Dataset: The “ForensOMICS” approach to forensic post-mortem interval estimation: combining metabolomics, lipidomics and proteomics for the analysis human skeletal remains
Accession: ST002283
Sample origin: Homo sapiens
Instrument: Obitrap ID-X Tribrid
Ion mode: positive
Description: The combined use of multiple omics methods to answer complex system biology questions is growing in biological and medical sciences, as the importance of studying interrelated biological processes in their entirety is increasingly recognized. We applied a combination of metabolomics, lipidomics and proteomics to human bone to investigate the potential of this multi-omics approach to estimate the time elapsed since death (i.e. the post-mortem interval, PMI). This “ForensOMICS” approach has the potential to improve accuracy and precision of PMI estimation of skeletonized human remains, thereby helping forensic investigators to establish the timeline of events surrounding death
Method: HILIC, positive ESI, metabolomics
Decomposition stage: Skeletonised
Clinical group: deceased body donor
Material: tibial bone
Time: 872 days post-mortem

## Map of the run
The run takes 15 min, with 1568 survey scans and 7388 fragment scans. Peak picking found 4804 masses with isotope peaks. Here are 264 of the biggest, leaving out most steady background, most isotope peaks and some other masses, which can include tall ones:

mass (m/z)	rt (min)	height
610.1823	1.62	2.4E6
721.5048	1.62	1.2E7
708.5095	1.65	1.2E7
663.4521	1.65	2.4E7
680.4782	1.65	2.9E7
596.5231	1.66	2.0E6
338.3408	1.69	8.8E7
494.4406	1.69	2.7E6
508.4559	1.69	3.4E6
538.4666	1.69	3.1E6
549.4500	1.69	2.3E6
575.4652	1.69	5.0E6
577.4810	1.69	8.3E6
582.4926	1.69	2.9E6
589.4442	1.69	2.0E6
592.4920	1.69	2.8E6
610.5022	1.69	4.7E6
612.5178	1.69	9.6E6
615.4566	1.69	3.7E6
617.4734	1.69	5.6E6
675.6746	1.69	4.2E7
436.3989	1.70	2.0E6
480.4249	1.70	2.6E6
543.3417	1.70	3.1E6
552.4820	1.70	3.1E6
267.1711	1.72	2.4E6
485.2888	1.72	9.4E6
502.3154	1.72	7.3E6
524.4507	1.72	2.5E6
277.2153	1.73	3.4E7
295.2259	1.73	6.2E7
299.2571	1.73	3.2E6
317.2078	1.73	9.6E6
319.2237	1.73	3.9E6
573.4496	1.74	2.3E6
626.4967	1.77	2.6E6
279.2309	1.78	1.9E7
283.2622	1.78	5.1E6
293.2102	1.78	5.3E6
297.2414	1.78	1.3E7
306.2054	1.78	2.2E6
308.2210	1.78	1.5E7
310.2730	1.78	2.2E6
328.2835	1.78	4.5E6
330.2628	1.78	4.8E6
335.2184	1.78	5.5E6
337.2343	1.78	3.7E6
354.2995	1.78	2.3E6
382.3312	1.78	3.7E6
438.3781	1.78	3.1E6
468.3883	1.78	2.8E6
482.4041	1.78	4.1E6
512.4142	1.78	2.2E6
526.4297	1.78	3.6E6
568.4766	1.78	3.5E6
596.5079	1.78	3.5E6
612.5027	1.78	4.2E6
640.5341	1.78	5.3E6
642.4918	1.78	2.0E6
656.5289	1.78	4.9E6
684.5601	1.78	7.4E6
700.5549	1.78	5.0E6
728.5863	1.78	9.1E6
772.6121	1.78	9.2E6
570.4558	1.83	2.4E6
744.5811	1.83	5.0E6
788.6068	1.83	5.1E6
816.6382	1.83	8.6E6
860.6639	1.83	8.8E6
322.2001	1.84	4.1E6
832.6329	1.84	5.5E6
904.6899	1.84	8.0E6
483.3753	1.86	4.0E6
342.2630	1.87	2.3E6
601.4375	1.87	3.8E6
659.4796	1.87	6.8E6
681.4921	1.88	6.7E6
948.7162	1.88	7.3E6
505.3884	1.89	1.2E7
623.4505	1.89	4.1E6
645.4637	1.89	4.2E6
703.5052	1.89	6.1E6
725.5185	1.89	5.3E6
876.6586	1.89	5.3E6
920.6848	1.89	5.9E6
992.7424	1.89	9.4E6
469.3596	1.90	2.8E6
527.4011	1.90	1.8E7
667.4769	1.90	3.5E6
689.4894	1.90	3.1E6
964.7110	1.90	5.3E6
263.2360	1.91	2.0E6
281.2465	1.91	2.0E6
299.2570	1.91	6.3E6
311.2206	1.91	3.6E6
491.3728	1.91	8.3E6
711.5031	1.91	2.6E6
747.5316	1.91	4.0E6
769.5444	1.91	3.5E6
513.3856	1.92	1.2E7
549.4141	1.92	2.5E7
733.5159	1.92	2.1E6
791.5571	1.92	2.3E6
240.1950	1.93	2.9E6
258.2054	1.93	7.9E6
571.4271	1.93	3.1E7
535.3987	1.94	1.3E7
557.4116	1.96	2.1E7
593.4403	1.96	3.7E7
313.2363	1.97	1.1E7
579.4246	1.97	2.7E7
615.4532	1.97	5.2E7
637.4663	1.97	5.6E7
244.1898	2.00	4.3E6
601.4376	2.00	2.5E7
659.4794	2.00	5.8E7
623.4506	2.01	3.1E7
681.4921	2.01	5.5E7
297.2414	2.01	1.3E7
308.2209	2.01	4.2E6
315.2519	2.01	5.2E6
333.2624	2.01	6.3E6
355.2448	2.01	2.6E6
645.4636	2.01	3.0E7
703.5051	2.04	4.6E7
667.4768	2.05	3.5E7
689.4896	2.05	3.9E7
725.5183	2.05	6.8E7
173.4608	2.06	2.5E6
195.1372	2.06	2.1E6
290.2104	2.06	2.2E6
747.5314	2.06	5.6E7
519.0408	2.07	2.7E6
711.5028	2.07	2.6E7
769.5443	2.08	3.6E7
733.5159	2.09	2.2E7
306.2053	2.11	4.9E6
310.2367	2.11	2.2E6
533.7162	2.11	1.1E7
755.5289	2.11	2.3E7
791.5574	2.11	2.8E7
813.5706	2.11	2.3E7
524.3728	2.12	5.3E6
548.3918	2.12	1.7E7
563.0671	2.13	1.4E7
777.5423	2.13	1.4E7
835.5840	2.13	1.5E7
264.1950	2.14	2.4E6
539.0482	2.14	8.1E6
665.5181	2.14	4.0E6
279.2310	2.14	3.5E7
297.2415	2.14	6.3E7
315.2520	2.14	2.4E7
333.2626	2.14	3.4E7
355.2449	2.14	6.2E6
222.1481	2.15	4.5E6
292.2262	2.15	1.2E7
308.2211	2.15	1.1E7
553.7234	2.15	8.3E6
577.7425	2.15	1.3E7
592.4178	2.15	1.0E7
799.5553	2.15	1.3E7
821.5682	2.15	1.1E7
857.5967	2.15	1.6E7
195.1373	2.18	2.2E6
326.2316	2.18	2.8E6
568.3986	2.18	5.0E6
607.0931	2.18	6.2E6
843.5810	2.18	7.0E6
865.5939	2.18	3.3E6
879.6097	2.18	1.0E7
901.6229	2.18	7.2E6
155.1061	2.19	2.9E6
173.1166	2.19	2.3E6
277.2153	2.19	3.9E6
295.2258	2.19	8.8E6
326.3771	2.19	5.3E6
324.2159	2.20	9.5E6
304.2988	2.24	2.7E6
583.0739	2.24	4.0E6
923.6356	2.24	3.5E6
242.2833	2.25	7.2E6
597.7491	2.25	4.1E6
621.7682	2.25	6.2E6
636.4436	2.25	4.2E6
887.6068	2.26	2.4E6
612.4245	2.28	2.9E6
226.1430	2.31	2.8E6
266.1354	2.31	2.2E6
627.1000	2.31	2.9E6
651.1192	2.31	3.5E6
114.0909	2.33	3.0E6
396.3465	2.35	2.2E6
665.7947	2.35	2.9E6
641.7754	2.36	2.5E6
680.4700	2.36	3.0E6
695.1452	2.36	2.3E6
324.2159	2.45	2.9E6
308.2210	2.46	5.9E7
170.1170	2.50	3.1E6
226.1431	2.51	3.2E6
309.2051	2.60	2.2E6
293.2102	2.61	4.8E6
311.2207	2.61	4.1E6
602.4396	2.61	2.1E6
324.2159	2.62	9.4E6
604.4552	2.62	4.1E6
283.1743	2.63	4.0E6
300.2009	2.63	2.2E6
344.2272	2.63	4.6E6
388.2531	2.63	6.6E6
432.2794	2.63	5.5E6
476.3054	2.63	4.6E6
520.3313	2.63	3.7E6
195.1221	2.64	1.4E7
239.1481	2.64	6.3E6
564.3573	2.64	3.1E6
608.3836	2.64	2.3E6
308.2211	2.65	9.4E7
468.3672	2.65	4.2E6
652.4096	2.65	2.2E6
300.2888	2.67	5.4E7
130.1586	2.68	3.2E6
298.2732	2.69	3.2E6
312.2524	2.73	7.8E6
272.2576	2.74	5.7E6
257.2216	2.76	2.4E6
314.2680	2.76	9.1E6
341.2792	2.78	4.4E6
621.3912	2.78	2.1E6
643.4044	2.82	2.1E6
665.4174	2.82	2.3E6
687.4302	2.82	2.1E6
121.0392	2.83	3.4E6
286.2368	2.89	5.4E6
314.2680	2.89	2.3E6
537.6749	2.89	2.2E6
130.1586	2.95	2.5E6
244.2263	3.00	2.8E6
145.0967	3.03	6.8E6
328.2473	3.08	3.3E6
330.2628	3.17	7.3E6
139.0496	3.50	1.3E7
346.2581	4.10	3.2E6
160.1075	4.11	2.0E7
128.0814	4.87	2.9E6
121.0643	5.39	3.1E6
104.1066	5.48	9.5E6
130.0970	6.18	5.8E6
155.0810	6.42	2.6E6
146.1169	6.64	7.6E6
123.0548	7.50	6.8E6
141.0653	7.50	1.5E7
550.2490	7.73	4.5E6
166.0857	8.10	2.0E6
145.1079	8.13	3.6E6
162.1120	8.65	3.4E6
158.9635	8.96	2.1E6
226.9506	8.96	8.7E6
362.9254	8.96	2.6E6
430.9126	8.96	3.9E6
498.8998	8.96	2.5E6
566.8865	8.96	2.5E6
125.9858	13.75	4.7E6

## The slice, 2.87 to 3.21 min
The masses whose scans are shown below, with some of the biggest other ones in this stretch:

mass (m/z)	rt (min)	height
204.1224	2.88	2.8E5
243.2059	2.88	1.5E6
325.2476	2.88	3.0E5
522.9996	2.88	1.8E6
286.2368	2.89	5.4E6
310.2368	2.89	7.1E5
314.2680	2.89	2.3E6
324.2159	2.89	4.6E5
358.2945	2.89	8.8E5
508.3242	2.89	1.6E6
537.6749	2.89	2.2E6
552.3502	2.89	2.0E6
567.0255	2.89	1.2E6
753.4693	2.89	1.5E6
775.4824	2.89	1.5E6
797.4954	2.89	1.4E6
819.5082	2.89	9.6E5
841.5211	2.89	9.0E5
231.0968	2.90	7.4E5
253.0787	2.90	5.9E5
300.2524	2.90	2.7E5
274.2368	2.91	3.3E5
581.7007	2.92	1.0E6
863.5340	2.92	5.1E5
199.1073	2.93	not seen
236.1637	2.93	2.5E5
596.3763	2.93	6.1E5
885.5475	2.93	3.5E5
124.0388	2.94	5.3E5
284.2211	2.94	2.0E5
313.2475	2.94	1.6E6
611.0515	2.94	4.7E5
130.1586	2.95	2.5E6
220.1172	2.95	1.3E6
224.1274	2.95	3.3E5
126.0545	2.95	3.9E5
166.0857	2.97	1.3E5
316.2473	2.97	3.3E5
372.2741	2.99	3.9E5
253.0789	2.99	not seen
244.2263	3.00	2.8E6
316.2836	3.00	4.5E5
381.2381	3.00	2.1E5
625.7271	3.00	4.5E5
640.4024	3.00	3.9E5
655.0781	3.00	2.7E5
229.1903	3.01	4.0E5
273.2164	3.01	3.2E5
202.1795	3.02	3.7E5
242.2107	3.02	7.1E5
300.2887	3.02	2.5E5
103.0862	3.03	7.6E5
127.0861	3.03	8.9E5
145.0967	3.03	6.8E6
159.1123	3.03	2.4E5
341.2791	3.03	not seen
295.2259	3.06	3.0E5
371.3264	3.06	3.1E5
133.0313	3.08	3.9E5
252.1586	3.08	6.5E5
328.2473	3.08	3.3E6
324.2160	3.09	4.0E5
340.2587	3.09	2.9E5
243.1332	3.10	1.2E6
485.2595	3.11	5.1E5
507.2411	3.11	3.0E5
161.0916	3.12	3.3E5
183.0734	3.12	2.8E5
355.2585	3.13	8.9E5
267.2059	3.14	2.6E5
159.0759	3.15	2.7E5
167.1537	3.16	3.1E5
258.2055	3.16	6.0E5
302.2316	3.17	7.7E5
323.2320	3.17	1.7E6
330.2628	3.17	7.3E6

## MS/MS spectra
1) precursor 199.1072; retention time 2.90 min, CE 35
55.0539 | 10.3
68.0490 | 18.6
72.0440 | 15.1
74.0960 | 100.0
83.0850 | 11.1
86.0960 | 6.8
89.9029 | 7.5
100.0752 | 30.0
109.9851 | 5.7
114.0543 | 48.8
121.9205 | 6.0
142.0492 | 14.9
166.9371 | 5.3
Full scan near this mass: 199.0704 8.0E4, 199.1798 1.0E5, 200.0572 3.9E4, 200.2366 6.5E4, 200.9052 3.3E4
C9H15N2O3+; most likely C9H14N2O3 as [M+H]+. No structure assigned.
Fragment ions: 142.0492 C6H8NO3+ | 114.0543 C5H8NO2+ | 100.0752 C5H10NO+ | 86.0960 C5H12N+ | 83.0850 C6H11+ | 74.0960 C4H12N+ | 72.0440 C3H6NO+ | 68.0490 C4H6N+ | 55.0539 C4H7+

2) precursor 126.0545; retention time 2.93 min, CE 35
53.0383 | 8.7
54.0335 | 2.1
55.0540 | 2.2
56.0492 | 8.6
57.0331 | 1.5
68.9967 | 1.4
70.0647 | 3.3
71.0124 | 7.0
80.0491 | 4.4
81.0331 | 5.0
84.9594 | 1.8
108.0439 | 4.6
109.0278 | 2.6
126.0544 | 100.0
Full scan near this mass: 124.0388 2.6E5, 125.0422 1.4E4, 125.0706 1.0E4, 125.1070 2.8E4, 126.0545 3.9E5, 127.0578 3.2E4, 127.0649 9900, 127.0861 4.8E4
Composition C6H8NO2+; not identified further.
Fragment ions: 126.0544 C6H8NO2+ (precursor) | 109.0278 C6H5O2+ | 108.0439 C6H6NO+ | 81.0331 C5H5O+ | 80.0491 C5H6N+ | 71.0124 C3H3O2+ | 70.0647 C4H8N+ | 68.9967 C3HO2+ | 57.0331 C3H5O+ | 56.0492 C3H6N+ | 55.0540 C4H7+ | 54.0335 C3H4N+ | 53.0383 C4H5+

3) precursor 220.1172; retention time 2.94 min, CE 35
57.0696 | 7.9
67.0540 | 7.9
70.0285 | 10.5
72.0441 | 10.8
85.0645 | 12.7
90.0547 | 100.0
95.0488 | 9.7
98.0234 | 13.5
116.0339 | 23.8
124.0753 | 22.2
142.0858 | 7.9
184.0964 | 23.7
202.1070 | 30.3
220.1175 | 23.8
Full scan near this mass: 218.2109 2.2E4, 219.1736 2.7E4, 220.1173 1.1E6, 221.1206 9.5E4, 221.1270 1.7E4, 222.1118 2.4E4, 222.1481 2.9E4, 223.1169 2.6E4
pantothenic acid, C9H17NO5, [M+H]+, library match (level 2). SMILES CC(C)(CO)C(O)C(=O)NCCC(=O)O. (Organooxygen compounds).
Fragment ions: 220.1175 C9H18NO5+ (precursor) | 202.1070 C9H16NO4+ | 184.0964 C9H14NO3+ | 142.0858 C7H12NO2+ | 124.0753 C7H10NO+ | 116.0339 C4H6NO3+ | 98.0234 C4H4NO2+ | 95.0488 C6H7O+ | 90.0547 C3H8NO2+ | 85.0645 C5H9O+ | 72.0441 C3H6NO+ | 70.0285 C3H4NO+ | 67.0540 C5H7+ | 57.0696 C4H9+

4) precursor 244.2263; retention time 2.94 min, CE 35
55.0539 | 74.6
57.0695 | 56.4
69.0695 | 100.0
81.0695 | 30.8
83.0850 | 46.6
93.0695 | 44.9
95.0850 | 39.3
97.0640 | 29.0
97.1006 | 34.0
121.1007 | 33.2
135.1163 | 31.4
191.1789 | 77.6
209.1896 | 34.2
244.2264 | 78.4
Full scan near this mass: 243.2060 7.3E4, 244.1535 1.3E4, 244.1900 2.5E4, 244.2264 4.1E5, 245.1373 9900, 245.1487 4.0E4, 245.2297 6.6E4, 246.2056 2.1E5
Composition C14H30NO2+; not identified further. Class: Fatty Acyls.
Fragment ions: 244.2264 C14H30NO2+ (precursor) | 209.1896 C14H25O+ | 191.1789 C14H23+ | 121.1007 C9H13+ | 97.1006 C7H13+ | 97.0640 C6H9O+ | 95.0850 C7H11+ | 93.0695 C7H9+ | 83.0850 C6H11+ | 81.0695 C6H9+ | 69.0695 C5H9+ | 57.0695 C4H9+ | 55.0539 C4H7+

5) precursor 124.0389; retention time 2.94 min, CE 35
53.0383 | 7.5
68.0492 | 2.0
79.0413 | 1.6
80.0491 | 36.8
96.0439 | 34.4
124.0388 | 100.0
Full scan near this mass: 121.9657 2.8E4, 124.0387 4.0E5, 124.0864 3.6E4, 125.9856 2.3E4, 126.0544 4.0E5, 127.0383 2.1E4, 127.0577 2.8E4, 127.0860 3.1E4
nicotinic acid, C6H5NO2, [M+H]+, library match (level 2). SMILES O=C(O)c1cccnc1 Alternative with the same formula: Isonicotinic acid (O=C(O)c1ccncc1). Belongs to Pyridines and derivatives.
Fragment ions: 124.0388 C6H6NO2+ (precursor) | 96.0439 C5H6NO+ | 80.0491 C5H6N+ | 68.0492 C4H6N+ | 53.0383 C4H5+

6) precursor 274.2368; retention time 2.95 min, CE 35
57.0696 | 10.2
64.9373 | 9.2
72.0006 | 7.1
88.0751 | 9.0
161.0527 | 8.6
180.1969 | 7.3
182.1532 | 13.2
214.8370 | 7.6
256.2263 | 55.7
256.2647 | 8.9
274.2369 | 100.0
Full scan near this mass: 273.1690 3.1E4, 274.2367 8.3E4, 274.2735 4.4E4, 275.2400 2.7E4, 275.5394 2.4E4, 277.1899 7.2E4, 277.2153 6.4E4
Ion formula probably C15H32NO3+.
Chance of each structure for C15H31NO3 [M+H]+: 2-methyl-6-nonylpiperidine-3,4,5-triol, CCCCCCCCCC1NC(C)C(O)C(O)C1O: 0.20 | something else: 0.80
Fragment ions: 274.2369 C15H32NO3+ (precursor) | 256.2263 C15H30NO2+ | 88.0751 C4H10NO+ | 57.0696 C4H9+

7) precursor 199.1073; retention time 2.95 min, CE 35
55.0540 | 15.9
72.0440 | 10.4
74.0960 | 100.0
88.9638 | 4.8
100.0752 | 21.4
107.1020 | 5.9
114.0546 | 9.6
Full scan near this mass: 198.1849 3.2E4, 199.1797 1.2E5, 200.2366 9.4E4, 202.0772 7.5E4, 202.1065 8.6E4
C9H15N2O3+; most likely C9H14N2O3 as [M+H]+. No structure assigned.
Fragment ions: 114.0546 C5H8NO2+ | 100.0752 C5H10NO+ | 74.0960 C4H12N+ | 72.0440 C3H6NO+ | 55.0540 C4H7+

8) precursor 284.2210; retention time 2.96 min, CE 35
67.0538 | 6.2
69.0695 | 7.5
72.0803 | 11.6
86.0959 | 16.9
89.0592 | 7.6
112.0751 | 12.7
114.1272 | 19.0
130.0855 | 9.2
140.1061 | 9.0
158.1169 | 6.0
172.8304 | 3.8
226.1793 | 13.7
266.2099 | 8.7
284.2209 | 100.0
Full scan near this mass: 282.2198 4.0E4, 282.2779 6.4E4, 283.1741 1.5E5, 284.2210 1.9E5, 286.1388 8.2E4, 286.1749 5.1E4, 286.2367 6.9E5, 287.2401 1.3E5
Composition C16H30NO3+; not identified further.
Fragment ions: 284.2209 C16H30NO3+ (precursor) | 266.2099 C16H28NO2+ | 226.1793 C13H24NO2+ | 158.1169 C8H16NO2+ | 140.1061 C8H14NO+ | 130.0855 C6H12NO2+ | 114.1272 C7H16N+ | 112.0751 C6H10NO+ | 86.0959 C5H12N+ | 72.0803 C4H10N+ | 69.0695 C5H9+ | 67.0538 C5H7+

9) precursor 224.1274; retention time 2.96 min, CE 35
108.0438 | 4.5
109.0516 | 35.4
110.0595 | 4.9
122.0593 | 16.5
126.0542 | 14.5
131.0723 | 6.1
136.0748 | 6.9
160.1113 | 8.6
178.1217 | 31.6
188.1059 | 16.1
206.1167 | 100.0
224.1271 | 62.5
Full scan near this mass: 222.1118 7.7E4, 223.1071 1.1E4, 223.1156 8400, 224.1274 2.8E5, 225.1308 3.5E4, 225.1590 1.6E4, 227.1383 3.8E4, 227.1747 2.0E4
Composition C12H18NO3+; not identified further.
Fragment ions: 224.1271 C12H18NO3+ (precursor) | 206.1167 C12H16NO2+ | 188.1059 C12H14NO+ | 178.1217 C11H16NO+ | 160.1113 C11H14N+ | 136.0748 C8H10NO+ | 126.0542 C6H8NO2+ | 122.0593 C7H8NO+ | 110.0595 C6H8NO+ | 109.0516 C6H7NO+• | 108.0438 C6H6NO+

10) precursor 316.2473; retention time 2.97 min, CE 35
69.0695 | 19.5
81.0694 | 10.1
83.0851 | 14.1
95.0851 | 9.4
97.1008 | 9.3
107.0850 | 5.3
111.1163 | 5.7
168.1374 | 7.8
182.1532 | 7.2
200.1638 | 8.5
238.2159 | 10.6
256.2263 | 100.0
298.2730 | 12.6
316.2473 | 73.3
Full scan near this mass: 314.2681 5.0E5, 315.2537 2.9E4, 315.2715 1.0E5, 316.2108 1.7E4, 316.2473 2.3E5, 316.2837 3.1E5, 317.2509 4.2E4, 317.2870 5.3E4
Composition C17H34NO4+; not identified further.
Fragment ions: 316.2473 C17H34NO4+ (precursor) | 256.2263 C15H30NO2+ | 238.2159 C15H28NO+ | 200.1638 C11H22NO2+ | 182.1532 C11H20NO+ | 168.1374 C10H18NO+ | 111.1163 C8H15+ | 107.0850 C8H11+ | 97.1008 C7H13+ | 95.0851 C7H11+ | 83.0851 C6H11+ | 81.0694 C6H9+ | 69.0695 C5H9+

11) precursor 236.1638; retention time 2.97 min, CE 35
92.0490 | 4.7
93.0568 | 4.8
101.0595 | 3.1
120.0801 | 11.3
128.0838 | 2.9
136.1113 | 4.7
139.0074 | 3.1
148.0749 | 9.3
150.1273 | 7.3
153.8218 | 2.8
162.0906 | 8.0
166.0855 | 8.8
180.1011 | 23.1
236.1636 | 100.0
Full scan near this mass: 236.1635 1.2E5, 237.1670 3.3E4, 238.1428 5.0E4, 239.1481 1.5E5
Composition C14H22NO2+; not identified further.
Fragment ions: 236.1636 C14H22NO2+ (precursor) | 180.1011 C10H14NO2+ | 166.0855 C9H12NO2+ | 162.0906 C10H12NO+ | 150.1273 C10H16N+ | 148.0749 C9H10NO+ | 136.1113 C9H14N+ | 120.0801 C8H10N+ | 101.0595 C5H9O2+ | 93.0568 C6H7N+• | 92.0490 C6H6N+

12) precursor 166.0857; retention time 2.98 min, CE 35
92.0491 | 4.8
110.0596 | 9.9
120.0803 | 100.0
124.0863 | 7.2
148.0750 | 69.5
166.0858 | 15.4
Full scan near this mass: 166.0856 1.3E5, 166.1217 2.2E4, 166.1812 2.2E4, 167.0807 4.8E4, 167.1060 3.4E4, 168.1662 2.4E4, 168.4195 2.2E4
Elutes with scan 11, whose fragments include this mass, so it may be a piece broken off in the ion source. From this scan alone: Composition C9H12NO2+; not identified further. Class: Pyridines and derivatives.
Fragment ions: 166.0858 C9H12NO2+ (precursor) | 148.0750 C9H10NO+ | 120.0803 C8H10N+ | 110.0596 C6H8NO+ | 92.0491 C6H6N+

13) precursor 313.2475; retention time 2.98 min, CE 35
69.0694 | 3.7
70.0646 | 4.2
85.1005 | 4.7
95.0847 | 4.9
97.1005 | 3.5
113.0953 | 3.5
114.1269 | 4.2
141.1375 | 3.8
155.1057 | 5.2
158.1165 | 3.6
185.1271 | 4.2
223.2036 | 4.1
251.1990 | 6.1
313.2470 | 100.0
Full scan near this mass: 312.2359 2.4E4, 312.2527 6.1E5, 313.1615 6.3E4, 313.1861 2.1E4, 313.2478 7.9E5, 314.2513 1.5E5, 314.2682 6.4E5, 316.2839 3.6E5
Composition C17H33N2O3+; not identified further.
Fragment ions: 313.2470 C17H33N2O3+ (precursor) | 251.1990 C16H27O2+ | 223.2036 C15H27O+ | 185.1271 C9H17N2O2+ | 158.1165 C8H16NO2+ | 155.1057 C9H15O2+ | 141.1375 C8H17N2+ | 114.1269 C7H16N+ | 113.0953 C7H13O+ | 97.1005 C7H13+ | 95.0847 C7H11+ | 85.1005 C6H13+ | 70.0646 C4H8N+ | 69.0694 C5H9+

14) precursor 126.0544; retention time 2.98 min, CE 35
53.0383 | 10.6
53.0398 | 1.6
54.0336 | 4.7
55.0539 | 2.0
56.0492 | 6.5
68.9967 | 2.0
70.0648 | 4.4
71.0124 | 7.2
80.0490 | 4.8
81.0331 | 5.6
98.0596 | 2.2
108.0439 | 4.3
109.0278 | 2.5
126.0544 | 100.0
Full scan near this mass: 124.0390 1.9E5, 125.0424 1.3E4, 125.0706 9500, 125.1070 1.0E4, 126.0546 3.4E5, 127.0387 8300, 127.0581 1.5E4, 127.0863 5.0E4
C6H8NO2+; most likely C6H7NO2 as [M+H]+. No structure assigned.
Chance of each structure for C6H7NO2 [M+H]+: 2-methyl-4H-1,4-oxazepin-5-one, CC1=CNC(=O)C=CO1: 0.06 | Cc1occc(=O)c1N (in silico): 0.04 | Cc1c(N)occc1=O (in silico): 0.03 | something else: 0.87
Fragment ions: 126.0544 C6H8NO2+ (precursor) | 109.0278 C6H5O2+ | 108.0439 C6H6NO+ | 98.0596 C5H8NO+ | 81.0331 C5H5O+ | 80.0490 C5H6N+ | 71.0124 C3H3O2+ | 70.0648 C4H8N+ | 68.9967 C3HO2+ | 56.0492 C3H6N+ | 55.0539 C4H7+ | 54.0336 C3H4N+ | 53.0383 C4H5+

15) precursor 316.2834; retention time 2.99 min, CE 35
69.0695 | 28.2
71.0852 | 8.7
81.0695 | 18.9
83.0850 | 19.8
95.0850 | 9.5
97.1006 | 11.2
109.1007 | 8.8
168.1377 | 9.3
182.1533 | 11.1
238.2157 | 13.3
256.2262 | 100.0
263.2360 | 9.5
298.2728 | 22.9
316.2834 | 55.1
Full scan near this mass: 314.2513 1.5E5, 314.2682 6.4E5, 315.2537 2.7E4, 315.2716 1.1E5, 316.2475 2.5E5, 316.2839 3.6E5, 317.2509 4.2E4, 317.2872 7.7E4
Composition C18H38NO3+; not identified further. Class: Fatty Acyls.
Fragment ions: 316.2834 C18H38NO3+ (precursor) | 298.2728 C18H36NO2+ | 263.2360 C18H31O+ | 256.2262 C15H30NO2+ | 238.2157 C15H28NO+ | 168.1377 C10H18NO+ | 109.1007 C8H13+ | 97.1006 C7H13+ | 95.0850 C7H11+ | 83.0850 C6H11+ | 81.0695 C6H9+ | 71.0852 C5H11+ | 69.0695 C5H9+

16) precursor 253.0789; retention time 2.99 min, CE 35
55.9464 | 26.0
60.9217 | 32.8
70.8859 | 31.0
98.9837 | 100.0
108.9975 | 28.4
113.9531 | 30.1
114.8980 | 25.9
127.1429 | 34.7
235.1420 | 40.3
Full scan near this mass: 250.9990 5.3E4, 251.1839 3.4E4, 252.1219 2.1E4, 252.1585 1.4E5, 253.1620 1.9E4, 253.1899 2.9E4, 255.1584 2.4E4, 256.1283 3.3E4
Composition C9H14N2NaO5+; not identified further. Another ion of the same compound would help confirm this.

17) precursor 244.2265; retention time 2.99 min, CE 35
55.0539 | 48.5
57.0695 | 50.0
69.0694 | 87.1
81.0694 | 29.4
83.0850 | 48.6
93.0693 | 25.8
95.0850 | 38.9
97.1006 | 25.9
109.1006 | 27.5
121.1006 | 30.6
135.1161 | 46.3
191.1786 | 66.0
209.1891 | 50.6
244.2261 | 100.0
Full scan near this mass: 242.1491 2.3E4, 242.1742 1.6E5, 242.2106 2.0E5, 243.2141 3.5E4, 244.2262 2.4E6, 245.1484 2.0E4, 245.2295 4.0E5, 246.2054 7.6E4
Composition C14H30NO2+; not identified further. Class: Fatty Acyls.
Fragment ions: 244.2261 C14H30NO2+ (precursor) | 209.1891 C14H25O+ | 191.1786 C14H23+ | 121.1006 C9H13+ | 109.1006 C8H13+ | 97.1006 C7H13+ | 95.0850 C7H11+ | 93.0693 C7H9+ | 83.0850 C6H11+ | 81.0694 C6H9+ | 69.0694 C5H9+ | 57.0695 C4H9+ | 55.0539 C4H7+

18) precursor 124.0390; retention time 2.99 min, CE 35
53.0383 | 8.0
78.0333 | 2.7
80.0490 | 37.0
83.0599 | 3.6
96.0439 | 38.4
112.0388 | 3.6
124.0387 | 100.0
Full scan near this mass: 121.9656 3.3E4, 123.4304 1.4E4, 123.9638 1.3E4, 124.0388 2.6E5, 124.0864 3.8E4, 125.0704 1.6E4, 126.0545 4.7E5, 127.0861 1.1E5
Likely nicotinic acid, O=C(O)c1cccnc1 (C6H5NO2, [M+H]+). Class: Pyridines and derivatives.
Chance of each structure for C6H5NO2 [M+H]+: nicotinic acid, O=C(O)c1cccnc1: 0.75 | Isonicotinic acid, O=C(O)c1ccncc1: 0.07 | 1,4-dihydrofuro[3,4-b]pyrrol-6-one, O=C1OCc2cc[nH]c21: 0.03 | something else: 0.15
Fragment ions: 124.0387 C6H6NO2+ (precursor) | 96.0439 C5H6NO+ | 80.0490 C5H6N+ | 78.0333 C5H4N+ | 53.0383 C4H5+

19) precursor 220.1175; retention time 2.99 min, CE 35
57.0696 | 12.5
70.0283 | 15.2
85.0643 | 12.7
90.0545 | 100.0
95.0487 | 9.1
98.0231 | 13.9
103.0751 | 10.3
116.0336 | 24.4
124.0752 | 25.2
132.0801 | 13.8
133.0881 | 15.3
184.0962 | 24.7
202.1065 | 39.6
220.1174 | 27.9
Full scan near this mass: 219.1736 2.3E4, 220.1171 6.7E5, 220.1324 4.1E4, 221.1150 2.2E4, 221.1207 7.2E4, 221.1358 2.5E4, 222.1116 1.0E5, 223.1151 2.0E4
Level 3: C9H17NO5 | [M+H]+ | pantothenic acid or isomer | CC(C)(CO)C(O)C(=O)NCCC(=O)O. Class: Organooxygen compounds.
Fragment ions: 220.1174 C9H18NO5+ (precursor) | 202.1065 C9H16NO4+ | 184.0962 C9H14NO3+ | 124.0752 C7H10NO+ | 116.0336 C4H6NO3+ | 103.0751 C5H11O2+ | 98.0231 C4H4NO2+ | 95.0487 C6H7O+ | 90.0545 C3H8NO2+ | 85.0643 C5H9O+ | 70.0283 C3H4NO+ | 57.0696 C4H9+

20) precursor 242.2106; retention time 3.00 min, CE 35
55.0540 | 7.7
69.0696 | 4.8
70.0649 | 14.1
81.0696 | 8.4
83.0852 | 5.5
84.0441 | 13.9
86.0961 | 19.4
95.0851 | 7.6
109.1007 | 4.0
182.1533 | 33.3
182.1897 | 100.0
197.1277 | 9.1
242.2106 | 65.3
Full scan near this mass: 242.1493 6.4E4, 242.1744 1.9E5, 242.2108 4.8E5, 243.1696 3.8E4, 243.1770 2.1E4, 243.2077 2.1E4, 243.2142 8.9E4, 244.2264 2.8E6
Composition C14H28NO2+; not identified further.
Fragment ions: 242.2106 C14H28NO2+ (precursor) | 182.1897 C12H24N+ | 182.1533 C11H20NO+ | 109.1007 C8H13+ | 95.0851 C7H11+ | 86.0961 C5H12N+ | 84.0441 C4H6NO+ | 83.0852 C6H11+ | 81.0696 C6H9+ | 70.0649 C4H8N+ | 69.0696 C5H9+ | 55.0540 C4H7+

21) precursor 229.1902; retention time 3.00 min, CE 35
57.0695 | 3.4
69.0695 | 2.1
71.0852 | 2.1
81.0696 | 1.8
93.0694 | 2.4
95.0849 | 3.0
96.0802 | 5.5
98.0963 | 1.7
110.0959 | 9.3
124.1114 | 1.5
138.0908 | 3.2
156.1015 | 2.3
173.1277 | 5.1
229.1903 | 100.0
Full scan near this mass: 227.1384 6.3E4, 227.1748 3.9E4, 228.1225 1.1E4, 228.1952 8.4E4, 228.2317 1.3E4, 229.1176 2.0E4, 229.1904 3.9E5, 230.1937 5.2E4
C12H25N2O2+; most likely C12H24N2O2 as [M+H]+. No structure assigned.
Fragment ions: 229.1903 C12H25N2O2+ (precursor) | 173.1277 C8H17N2O2+ | 156.1015 C8H14NO2+ | 124.1114 C8H14N+ | 110.0959 C7H12N+ | 98.0963 C6H12N+ | 96.0802 C6H10N+ | 95.0849 C7H11+ | 93.0694 C7H9+ | 81.0696 C6H9+ | 71.0852 C5H11+ | 69.0695 C5H9+ | 57.0695 C4H9+

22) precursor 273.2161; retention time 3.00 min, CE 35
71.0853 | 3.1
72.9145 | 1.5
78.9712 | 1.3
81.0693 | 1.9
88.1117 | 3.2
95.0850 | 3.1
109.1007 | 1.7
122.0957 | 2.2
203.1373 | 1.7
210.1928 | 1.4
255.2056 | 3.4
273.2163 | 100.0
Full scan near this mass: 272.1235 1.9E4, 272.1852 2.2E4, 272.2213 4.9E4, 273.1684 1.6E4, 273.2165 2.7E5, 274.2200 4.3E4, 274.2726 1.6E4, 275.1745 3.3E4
Composition C14H29N2O3+; not identified further.
Fragment ions: 273.2163 C14H29N2O3+ (precursor) | 255.2056 C14H27N2O2+ | 203.1373 C9H19N2O3+ | 122.0957 C8H12N+ | 109.1007 C8H13+ | 95.0850 C7H11+ | 88.1117 C5H14N+ | 81.0693 C6H9+ | 71.0853 C5H11+

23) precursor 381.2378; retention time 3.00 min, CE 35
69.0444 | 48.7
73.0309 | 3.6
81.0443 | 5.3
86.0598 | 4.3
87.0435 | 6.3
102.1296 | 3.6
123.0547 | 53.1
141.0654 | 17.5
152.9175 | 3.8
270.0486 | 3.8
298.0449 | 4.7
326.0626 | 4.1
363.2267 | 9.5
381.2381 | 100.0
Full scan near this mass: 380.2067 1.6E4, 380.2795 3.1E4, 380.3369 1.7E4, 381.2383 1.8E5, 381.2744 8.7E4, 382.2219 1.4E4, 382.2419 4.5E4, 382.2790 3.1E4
Precursor loses H2O to 363.2267. Candidate ion formulas, none certain: C20H33N2O5+, score 0.87. The first would be C20H32N2O5 as [M+H]+. Assuming C20H33N2O5+: assigned product ions: 363.2267 C20H31N2O4+, 141.0654 C6H9N2O2+, 123.0547 C6H7N2O+, 87.0435 C4H7O2+, 86.0598 C4H8NO+, 81.0443 C4H5N2+, 69.0444 C3H5N2+.

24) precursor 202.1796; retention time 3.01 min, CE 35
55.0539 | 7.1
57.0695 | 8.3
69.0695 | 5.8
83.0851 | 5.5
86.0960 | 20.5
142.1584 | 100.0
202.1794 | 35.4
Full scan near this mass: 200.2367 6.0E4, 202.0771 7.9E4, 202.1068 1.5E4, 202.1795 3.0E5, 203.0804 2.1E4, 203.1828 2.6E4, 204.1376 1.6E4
C11H24NO2+; most likely C11H23NO2 as [M+H]+. No structure assigned.
Fragment ions: 202.1794 C11H24NO2+ (precursor) | 142.1584 C9H20N+ | 86.0960 C5H12N+ | 83.0851 C6H11+ | 69.0695 C5H9+ | 57.0695 C4H9+ | 55.0539 C4H7+

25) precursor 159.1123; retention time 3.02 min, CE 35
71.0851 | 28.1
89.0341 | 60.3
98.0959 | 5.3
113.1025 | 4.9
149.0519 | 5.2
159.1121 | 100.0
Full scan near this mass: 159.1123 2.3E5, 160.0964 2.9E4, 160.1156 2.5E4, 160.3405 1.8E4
Composition C7H15N2O2+; not identified further.
Chance of each structure for C7H14N2O2 [M+H]+: N'-(2-methylbutan-2-yl)oxamide, CCC(C)(C)NC(=O)C(N)=O: 0.13 | N'-(2,2-dimethylpropyl)oxamide, CC(C)(C)CNC(=O)C(N)=O: 0.07 | N-(2-methylbutan-2-ylcarbamoyl)formamide, CCC(C)(C)NC(=O)NC=O: 0.04 | something else: 0.76
Fragment ions: 159.1121 C7H15N2O2+ (precursor) | 98.0959 C6H12N+ | 89.0341 C2H5N2O2+ | 71.0851 C5H11+

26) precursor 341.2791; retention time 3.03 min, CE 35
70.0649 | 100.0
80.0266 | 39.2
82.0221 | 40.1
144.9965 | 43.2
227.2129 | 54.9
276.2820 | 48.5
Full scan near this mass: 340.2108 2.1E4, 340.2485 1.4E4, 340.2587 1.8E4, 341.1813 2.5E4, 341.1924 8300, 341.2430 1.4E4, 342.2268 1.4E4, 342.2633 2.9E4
Ion formula probably C19H37N2O3+.

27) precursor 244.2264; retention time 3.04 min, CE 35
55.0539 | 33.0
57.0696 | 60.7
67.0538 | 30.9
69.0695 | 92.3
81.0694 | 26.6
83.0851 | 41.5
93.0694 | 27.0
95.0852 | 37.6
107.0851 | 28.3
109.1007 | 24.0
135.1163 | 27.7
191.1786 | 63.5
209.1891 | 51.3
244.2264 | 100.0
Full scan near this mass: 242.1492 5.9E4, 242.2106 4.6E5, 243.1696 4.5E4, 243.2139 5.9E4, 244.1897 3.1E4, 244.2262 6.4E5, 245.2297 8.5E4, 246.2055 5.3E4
C14H30NO2+; most likely C14H29NO2 as [M+H]+. No structure assigned. Class: Fatty Acyls.
Fragment ions: 244.2264 C14H30NO2+ (precursor) | 209.1891 C14H25O+ | 191.1786 C14H23+ | 109.1007 C8H13+ | 107.0851 C8H11+ | 95.0852 C7H11+ | 93.0694 C7H9+ | 83.0851 C6H11+ | 81.0694 C6H9+ | 69.0695 C5H9+ | 67.0538 C5H7+ | 57.0696 C4H9+ | 55.0539 C4H7+

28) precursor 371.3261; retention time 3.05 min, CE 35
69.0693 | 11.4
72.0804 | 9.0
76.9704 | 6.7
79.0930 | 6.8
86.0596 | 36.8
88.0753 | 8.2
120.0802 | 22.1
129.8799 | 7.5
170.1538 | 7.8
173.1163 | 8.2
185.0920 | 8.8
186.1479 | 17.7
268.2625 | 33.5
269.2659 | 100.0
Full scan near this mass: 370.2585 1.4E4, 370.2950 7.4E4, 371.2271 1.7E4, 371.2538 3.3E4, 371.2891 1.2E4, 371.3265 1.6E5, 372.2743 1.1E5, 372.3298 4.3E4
Composition C21H43N2O3+; not identified further. A better scan would help confirm this.
Fragment ions: 268.2625 C17H34NO+ | 186.1479 C10H20NO2+ | 173.1163 C9H17O3+ | 170.1538 C10H20NO+ | 120.0802 C8H10N+ | 88.0753 C4H10NO+ | 86.0596 C4H8NO+ | 72.0804 C4H10N+ | 69.0693 C5H9+

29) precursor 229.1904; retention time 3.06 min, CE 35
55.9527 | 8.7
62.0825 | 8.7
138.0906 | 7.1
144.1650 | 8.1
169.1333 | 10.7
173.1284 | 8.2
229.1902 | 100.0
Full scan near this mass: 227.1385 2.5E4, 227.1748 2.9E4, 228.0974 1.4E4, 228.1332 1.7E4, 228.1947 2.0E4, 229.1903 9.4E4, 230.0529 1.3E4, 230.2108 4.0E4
Composition C12H25N2O2+; not identified further. A better scan would help confirm this.

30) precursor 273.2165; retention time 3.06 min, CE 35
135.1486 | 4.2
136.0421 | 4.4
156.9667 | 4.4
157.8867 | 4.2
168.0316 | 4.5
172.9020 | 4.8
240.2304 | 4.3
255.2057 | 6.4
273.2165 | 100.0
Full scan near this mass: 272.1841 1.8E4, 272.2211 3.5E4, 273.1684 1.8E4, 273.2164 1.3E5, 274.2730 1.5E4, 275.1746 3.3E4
Composition C14H29N2O3+; not identified further. A better scan would help confirm this.

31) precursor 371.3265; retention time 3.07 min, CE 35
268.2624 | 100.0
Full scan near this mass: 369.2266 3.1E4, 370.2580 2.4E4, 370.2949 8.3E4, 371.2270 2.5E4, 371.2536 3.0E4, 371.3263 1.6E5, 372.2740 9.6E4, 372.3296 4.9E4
Composition C21H43N2O3+; not identified further.
Fragment ions: 268.2624 C17H34NO+

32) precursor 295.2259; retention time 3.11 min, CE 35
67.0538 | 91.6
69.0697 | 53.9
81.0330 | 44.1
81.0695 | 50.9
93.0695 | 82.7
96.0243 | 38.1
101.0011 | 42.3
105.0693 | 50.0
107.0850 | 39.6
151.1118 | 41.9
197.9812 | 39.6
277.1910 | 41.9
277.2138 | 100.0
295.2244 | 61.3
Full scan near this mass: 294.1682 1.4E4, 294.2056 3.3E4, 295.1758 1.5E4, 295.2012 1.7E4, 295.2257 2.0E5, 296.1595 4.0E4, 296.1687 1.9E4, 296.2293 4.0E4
Composition C18H31O3+; not identified further.
Fragment ions: 295.2244 C18H31O3+ (precursor) | 151.1118 C10H15O+ | 107.0850 C8H11+ | 105.0693 C8H9+ | 93.0695 C7H9+ | 81.0695 C6H9+ | 81.0330 C5H5O+ | 69.0697 C5H9+ | 67.0538 C5H7+

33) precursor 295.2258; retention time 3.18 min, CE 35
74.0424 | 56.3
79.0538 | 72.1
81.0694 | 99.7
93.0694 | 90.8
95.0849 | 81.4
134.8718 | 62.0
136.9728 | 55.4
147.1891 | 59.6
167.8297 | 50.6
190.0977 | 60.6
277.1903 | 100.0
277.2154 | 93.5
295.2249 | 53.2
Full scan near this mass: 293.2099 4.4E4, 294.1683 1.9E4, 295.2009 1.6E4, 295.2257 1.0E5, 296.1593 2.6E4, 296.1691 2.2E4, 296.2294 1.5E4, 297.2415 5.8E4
Composition C18H31O3+; not identified further.

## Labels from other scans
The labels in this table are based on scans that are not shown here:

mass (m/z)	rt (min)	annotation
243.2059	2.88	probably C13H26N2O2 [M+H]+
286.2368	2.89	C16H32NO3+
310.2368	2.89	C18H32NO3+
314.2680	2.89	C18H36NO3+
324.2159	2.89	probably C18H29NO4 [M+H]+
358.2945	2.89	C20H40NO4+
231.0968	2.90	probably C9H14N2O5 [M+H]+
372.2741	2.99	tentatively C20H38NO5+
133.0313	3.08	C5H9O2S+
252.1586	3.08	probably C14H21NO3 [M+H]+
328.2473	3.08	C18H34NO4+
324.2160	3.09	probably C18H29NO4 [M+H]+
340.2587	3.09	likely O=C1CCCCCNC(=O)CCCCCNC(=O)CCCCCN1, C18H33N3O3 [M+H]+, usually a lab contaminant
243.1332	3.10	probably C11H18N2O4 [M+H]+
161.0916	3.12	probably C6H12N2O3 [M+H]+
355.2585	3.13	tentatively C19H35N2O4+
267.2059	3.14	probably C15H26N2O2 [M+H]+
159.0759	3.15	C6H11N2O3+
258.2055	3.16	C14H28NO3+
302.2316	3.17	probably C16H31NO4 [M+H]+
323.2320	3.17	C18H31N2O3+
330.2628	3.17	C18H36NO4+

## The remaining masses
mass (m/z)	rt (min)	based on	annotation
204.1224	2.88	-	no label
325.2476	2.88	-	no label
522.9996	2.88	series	likely a PEG-type polymer or detergent, one of a series 44.026 Da apart in neutral mass
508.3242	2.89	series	likely a PEG-type polymer or detergent, one of a series 44.026 Da apart in neutral mass
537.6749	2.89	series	likely a PEG-type polymer or detergent, one of a series 44.026 Da apart in neutral mass
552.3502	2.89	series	likely a PEG-type polymer or detergent, one of a series 44.026 Da apart in neutral mass
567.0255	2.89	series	likely a PEG-type polymer or detergent, one of a series 44.026 Da apart in neutral mass
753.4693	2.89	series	likely a PEG-type polymer or detergent, one of a series 44.026 Da apart in neutral mass
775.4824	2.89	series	likely a PEG-type polymer or detergent, one of a series 44.026 Da apart in neutral mass
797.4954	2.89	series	likely a PEG-type polymer or detergent, one of a series 44.026 Da apart in neutral mass
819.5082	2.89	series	likely a PEG-type polymer or detergent, one of a series 44.026 Da apart in neutral mass
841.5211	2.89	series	likely a PEG-type polymer or detergent, one of a series 44.026 Da apart in neutral mass
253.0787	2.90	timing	probably [M+Na]+ of the molecule that gives 231.0968 (C9H14N2O5)
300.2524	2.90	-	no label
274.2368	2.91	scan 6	tentatively C15H32NO3+
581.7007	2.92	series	likely a PEG-type polymer or detergent, one of a series 44.026 Da apart in neutral mass
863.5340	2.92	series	likely a PEG-type polymer or detergent, one of a series 44.026 Da apart in neutral mass
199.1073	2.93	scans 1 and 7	probably C9H14N2O3 [M+H]+ (not in the survey scan, so doubtful)
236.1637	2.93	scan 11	C14H22NO2+
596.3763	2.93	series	likely a PEG-type polymer or detergent, one of a series 44.026 Da apart in neutral mass
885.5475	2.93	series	likely a PEG-type polymer or detergent, one of a series 44.026 Da apart in neutral mass
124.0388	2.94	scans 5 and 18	putatively nicotinic acid or an isomer, C6H5NO2 [M+H]+
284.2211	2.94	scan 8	C16H30NO3+
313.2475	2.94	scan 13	C17H33N2O3+
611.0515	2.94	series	likely a PEG-type polymer or detergent, one of a series 44.026 Da apart in neutral mass
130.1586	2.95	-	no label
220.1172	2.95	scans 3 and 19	putatively pantothenic acid, C9H17NO5 [M+H]+
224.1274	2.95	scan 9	C12H18NO3+
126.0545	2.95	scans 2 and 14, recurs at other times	probably C6H7NO2 [M+H]+ (perhaps background, or a peak's tail)
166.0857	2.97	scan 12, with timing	C9H12NO2+, probably an in-source fragment of the molecule that gives 236.1637 (C14H22NO2+)
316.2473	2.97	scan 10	C17H34NO4+
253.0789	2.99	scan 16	probably C9H14N2NaO5+ (not in the survey scan, so doubtful)
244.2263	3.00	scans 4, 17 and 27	probably C14H29NO2 [M+H]+
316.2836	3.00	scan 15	C18H38NO3+
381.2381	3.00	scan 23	no label
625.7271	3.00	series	likely a PEG-type polymer or detergent, one of a series 44.026 Da apart in neutral mass
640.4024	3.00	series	likely a PEG-type polymer or detergent, one of a series 44.026 Da apart in neutral mass
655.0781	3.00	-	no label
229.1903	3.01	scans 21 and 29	probably C12H24N2O2 [M+H]+
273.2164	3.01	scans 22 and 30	C14H29N2O3+
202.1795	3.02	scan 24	probably C11H23NO2 [M+H]+
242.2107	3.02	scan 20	C14H28NO2+
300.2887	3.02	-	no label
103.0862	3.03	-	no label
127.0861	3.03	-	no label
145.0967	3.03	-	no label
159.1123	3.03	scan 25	C7H15N2O2+
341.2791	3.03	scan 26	tentatively C19H37N2O3+ (not in the survey scan, so doubtful)
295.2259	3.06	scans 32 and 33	C18H31O3+
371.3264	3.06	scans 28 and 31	probably C21H43N2O3+
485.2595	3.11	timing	probably [2M+H]+ of the molecule that gives 243.1332 (C11H18N2O4)
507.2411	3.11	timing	probably [2M+Na]+ of the molecule that gives 243.1332 (C11H18N2O4)
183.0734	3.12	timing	probably [M+Na]+ of the molecule that gives 161.0916 (C6H12N2O3)
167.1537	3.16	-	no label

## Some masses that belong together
- At 2.90 min, 2 masses probably come from one molecule, C9H14N2O5: 231.0968 [M+H]+ and 253.0787 [M+Na]+.
- At 3.10 min, 3 masses probably come from one molecule, C11H18N2O4: 243.1332 [M+H]+, 485.2595 [2M+H]+ and 507.2411 [2M+Na]+.
- At 3.12 min, 2 masses probably come from one molecule, C6H12N2O3: 161.0916 [M+H]+ and 183.0734 [M+Na]+.